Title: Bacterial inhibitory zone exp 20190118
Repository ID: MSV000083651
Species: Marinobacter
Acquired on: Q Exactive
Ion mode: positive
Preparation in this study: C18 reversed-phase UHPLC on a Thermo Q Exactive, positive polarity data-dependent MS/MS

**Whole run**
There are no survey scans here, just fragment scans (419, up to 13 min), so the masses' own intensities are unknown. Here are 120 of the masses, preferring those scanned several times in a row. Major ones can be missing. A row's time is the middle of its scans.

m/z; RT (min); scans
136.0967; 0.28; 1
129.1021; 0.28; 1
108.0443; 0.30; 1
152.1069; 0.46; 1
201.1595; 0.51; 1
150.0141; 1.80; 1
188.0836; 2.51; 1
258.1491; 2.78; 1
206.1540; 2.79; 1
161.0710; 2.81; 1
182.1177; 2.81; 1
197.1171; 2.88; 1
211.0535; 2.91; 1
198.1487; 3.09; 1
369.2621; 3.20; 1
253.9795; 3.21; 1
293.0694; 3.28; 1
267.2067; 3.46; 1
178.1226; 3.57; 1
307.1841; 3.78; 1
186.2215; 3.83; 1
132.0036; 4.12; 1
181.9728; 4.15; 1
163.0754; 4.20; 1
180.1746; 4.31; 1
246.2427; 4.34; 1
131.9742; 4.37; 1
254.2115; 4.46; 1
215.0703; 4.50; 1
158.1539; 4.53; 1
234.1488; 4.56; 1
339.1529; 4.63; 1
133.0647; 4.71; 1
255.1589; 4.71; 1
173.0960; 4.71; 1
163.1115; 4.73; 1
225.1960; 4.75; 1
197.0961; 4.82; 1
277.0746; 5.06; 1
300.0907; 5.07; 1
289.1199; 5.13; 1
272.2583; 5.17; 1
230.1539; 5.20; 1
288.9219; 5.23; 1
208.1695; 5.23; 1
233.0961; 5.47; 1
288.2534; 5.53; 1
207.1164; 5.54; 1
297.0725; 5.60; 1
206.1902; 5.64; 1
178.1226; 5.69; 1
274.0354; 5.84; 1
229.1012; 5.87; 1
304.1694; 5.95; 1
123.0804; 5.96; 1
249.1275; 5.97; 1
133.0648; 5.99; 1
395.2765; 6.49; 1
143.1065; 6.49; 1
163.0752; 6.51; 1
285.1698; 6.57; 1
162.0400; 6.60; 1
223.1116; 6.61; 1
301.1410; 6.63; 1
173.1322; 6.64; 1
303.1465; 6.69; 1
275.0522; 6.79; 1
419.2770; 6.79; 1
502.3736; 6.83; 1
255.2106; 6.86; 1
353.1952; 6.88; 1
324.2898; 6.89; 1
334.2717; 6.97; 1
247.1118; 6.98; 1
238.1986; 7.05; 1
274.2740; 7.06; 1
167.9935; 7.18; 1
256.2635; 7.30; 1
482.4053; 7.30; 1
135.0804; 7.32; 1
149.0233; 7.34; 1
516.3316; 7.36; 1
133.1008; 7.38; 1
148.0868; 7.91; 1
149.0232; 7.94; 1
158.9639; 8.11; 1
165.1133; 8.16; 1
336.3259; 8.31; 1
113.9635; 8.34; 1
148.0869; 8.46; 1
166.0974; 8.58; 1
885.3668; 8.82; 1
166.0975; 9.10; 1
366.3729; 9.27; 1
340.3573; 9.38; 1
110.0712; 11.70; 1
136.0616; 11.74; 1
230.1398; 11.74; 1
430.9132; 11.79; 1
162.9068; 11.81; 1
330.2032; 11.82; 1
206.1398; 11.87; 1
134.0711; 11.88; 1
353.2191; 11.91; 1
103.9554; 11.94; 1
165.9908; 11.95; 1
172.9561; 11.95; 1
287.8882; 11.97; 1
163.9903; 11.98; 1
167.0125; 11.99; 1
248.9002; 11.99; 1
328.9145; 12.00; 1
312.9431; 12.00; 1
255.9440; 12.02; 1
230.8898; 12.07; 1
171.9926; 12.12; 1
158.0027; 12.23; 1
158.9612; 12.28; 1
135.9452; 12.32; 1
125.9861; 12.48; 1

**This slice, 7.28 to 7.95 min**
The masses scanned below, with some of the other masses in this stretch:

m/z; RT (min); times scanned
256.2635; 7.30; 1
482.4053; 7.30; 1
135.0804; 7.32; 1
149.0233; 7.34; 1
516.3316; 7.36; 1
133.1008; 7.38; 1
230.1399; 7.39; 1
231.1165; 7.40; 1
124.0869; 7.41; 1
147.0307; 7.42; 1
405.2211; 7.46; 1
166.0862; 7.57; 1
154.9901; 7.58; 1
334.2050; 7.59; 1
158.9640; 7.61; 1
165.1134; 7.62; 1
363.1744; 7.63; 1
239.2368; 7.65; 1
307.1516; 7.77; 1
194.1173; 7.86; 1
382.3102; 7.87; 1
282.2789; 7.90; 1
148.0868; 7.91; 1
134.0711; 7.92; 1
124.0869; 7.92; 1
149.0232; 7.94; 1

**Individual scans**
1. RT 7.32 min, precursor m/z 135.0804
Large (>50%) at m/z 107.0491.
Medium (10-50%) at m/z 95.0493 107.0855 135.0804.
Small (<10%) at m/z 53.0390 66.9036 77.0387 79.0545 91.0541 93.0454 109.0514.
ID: Ion formula C9H11O+; adduct and structure open. Estimated probability 1.00. Likely class: Phenol ethers.
Assigned peaks: m/z 53.0390 C4H5+ (C5H6O lost); m/z 77.0387 C6H5+ (C3H6O lost); m/z 79.0545 C6H7+ (C3H4O lost); m/z 91.0541 C7H7+ (C2H4O lost); m/z 95.0493 C6H7O+ (C3H4 lost); m/z 107.0491 C7H7O+ (C2H4 lost); m/z 107.0855 C8H11+ (CO lost); m/z 135.0804 C9H11O+ precursor

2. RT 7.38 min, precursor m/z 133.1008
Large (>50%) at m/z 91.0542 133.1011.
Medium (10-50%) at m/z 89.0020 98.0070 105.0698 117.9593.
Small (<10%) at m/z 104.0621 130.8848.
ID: Ion formula C10H13+; adduct and structure open. Estimated probability 0.99.
Assigned peaks: m/z 91.0542 C7H7+ (C3H6 lost); m/z 105.0698 C8H9+ (C2H4 lost); m/z 133.1011 C10H13+ precursor

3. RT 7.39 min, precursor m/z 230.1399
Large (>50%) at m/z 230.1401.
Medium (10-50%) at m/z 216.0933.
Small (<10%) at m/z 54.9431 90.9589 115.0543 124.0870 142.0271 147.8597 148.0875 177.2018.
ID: Ion formula probably C12H16N5+. This scan alone may not settle the call.

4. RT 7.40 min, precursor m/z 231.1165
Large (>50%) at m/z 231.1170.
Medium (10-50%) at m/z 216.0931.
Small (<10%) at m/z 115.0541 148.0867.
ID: Ion formula probably C18H15+. Estimated probability 0.83.
Assigned peaks: m/z 115.0541 C9H7+; m/z 216.0931 C17H12+•; m/z 231.1170 C18H15+ precursor

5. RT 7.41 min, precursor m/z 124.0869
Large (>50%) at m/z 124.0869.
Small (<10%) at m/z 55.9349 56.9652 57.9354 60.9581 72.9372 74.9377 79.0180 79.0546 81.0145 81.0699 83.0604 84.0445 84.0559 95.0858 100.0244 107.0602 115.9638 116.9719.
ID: Ion formula C6H10N3+; adduct and structure open.

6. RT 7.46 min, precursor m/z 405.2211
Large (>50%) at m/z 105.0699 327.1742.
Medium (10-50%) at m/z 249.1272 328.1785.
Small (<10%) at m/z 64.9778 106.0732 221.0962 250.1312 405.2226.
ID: Ion formula probably C30H29O+. Estimated probability 0.67.
Assigned peaks: m/z 105.0699 C8H9+; m/z 249.1272 C18H17O+; m/z 327.1742 C24H23O+ (C6H6 lost); m/z 405.2226 C30H29O+ precursor

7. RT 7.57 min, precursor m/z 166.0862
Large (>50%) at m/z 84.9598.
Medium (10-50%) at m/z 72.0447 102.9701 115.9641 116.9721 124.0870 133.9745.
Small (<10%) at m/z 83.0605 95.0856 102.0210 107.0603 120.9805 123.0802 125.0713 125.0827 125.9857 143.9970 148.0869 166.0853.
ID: Ion formula probably C9H12NO2+. Much of the strong signal is not assigned to this ion.

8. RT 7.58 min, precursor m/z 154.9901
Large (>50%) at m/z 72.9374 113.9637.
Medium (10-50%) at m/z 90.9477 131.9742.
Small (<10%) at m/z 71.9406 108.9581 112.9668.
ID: Reads as inorganic or metal-containing ion. Estimated probability 0.80.

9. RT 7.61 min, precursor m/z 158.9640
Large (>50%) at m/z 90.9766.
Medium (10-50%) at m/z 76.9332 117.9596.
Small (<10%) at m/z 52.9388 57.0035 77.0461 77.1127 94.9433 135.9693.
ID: Reads as salt cluster ion. Estimated probability 0.80.

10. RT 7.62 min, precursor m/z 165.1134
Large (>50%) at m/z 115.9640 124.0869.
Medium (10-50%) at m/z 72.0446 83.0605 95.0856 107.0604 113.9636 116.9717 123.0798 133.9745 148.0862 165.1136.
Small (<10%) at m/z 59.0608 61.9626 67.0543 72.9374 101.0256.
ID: Ion formula probably C8H13N4+.

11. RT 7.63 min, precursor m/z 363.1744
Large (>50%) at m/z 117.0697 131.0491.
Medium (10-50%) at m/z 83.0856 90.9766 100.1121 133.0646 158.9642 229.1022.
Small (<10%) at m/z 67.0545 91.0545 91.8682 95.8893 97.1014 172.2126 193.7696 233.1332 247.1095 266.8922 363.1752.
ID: Fragments with one fitting formula: 117.0697 C9H9+, 100.1121 C6H14N+, 97.1014 C7H13+, 91.0545 C7H7+, 83.0856 C6H11+, 67.0545 C5H7+.

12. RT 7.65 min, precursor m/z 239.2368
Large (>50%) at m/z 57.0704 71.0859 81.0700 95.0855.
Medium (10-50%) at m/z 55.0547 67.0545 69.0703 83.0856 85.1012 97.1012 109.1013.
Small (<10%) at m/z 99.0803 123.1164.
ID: Ion formula C16H31O+; adduct and structure open. Estimated probability 1.00. Likely class: Fatty Acyls.
Assigned peaks: m/z 55.0547 C4H7+; m/z 57.0704 C4H9+; m/z 67.0545 C5H7+; m/z 69.0703 C5H9+; m/z 71.0859 C5H11+; m/z 81.0700 C6H9+; m/z 83.0856 C6H11+; m/z 85.1012 C6H13+; m/z 95.0855 C7H11+; m/z 97.1012 C7H13+; m/z 99.0803 C6H11O+; m/z 109.1013 C8H13+; m/z 123.1164 C9H15+

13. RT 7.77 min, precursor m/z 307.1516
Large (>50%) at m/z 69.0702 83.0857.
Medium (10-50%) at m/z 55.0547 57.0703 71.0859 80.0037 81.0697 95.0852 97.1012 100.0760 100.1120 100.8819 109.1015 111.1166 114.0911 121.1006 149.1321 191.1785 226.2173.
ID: Ion formula probably C15H24NaO5+. This spectrum alone may not be enough to confirm it. Estimated probability 0.81.
Assigned peaks: m/z 55.0547 C4H7+; m/z 57.0703 C4H9+; m/z 69.0702 C5H9+; m/z 71.0859 C5H11+; m/z 81.0697 C6H9+; m/z 83.0857 C6H11+; m/z 95.0852 C7H11+; m/z 97.1012 C7H13+; m/z 109.1015 C8H13+; m/z 111.1166 C8H15+; m/z 121.1006 C9H13+; m/z 149.1321 C11H17+

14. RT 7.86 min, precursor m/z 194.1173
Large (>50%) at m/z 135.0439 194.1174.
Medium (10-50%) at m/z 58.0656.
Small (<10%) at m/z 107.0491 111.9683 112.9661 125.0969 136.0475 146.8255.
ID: [M]+ of C11H16NO2; best candidate, uncertain: (4-carboxyphenyl)methyl-trimethylazanium, C[N+](C)(C)Cc1ccc(C(=O)O)cc1. Estimated probability 0.58.
Assigned peaks: m/z 58.0656 C3H8N+; m/z 107.0491 C7H7O+ (C4H9NO lost); m/z 135.0439 C8H7O2+ (C3H9N lost); m/z 194.1174 C11H16NO2+ precursor
Possible structures for C11H16NO2 [M]+ (probability): (4-carboxyphenyl)methyl-trimethylazanium, C[N+](C)(C)Cc1ccc(C(=O)O)cc1, p=0.58; (3-carboxyphenyl)methyl-trimethylazanium, C[N+](C)(C)Cc1cccc(C(=O)O)c1, p=0.06; none of these, p=0.36

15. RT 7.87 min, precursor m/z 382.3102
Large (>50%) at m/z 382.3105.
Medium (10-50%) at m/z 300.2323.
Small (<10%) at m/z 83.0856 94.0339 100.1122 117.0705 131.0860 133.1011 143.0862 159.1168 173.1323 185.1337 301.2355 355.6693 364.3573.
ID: [M+H]+ of C26H39NO; a weak lead is CC(C)c1ccc2c(c1)CCC1C(C)(C(=O)NC3CCCCC3)CCCC21C or something close to it. Estimated probability 0.52. Likely class: Prenol lipids.
Assigned peaks: m/z 83.0856 C6H11+; m/z 100.1122 C6H14N+; m/z 117.0705 C9H9+; m/z 131.0860 C10H11+; m/z 133.1011 C10H13+; m/z 143.0862 C11H11+; m/z 159.1168 C12H15+; m/z 173.1323 C13H17+; m/z 300.2323 C20H30NO+ (C6H10 lost); m/z 382.3105 C26H40NO+ precursor
Possible structures for C26H39NO [M+H]+ (probability): CC(C)c1ccc2c(c1)CCC1C(C)(C(=O)NC3CCCCC3)CCCC21C, p=0.37; C=C1CC23CCC4C(C)(C(=O)NC5CCCCC5)CCCC4(C)C2=CCC1C3, p=0.12; none of these, p=0.51

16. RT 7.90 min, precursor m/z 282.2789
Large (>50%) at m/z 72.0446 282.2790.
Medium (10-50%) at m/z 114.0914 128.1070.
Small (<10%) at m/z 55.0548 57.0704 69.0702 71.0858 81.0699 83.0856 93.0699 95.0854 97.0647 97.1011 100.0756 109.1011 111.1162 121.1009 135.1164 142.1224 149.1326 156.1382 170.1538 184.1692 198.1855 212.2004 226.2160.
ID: A weak lead: FA 16:1 amide of dimethylamine, C18H35NO, [M+H]+. Estimated probability 0.60.
Assigned peaks: m/z 55.0548 C4H7+; m/z 57.0704 C4H9+; m/z 69.0702 C5H9+; m/z 72.0446 C3H6NO+; m/z 83.0856 C6H11+; m/z 97.1011 C7H13+; m/z 114.0914 C6H12NO+; m/z 128.1070 C7H14NO+; m/z 142.1224 C8H16NO+; m/z 156.1382 C9H18NO+; m/z 170.1538 C10H20NO+; m/z 282.2790 C18H36NO+ precursor

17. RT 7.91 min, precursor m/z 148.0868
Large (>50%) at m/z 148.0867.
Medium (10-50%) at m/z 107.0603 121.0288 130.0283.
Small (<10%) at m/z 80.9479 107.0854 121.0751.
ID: Ion formula probably C8H10N3+. This ion alone may not settle the call.

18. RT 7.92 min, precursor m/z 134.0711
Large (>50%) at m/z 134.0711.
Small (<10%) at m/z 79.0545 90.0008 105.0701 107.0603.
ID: Ion C7H8N3+, likely [M+H]+ of C7H7N3; structure open.

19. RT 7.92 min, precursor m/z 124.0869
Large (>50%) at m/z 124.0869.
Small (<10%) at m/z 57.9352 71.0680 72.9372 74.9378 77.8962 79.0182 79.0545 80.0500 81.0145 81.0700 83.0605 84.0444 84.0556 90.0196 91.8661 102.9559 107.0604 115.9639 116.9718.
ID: Ion formula C6H10N3+; adduct and structure open.

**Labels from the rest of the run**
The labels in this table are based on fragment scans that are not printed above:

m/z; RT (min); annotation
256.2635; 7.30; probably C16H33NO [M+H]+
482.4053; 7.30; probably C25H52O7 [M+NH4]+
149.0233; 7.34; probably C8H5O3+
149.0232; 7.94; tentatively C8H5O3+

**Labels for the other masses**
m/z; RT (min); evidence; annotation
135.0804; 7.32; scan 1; C9H11O+
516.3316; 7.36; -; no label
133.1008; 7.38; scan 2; C10H13+
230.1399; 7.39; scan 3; tentatively C12H16N5+
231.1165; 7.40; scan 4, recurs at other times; tentatively C18H15+ (perhaps background, or a peak's tail)
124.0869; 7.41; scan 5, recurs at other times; probably C6H10N3+ (perhaps background, or a peak's tail)
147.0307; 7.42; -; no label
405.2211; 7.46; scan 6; tentatively C30H29O+
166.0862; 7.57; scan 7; tentatively C9H12NO2+ (the spectrum may be mixed)
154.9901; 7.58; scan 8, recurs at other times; probably an inorganic or metal-containing ion (perhaps background, or a peak's tail)
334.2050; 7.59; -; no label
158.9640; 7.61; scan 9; probably a salt cluster ion
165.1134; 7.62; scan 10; tentatively C8H13N4+
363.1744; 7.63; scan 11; no label
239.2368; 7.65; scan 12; C16H31O+
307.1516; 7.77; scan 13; tentatively C15H24NaO5+
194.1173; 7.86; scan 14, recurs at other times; tentatively (4-carboxyphenyl)methyl-trimethylazanium, C11H16NO2 [M]+, usually a lab contaminant (perhaps background, or a peak's tail)
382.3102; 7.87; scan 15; tentatively CC(C)c1ccc2c(c1)CCC1C(C)(C(=O)NC3CCCCC3)CCCC21C or an isomer, C26H39NO [M+H]+
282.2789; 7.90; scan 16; tentatively FA 16:1 amide of dimethylamine, C18H35NO [M+H]+
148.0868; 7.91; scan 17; tentatively C8H10N3+
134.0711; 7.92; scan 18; probably C7H7N3 [M+H]+
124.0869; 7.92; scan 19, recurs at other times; probably C6H10N3+ (perhaps background, or a peak's tail)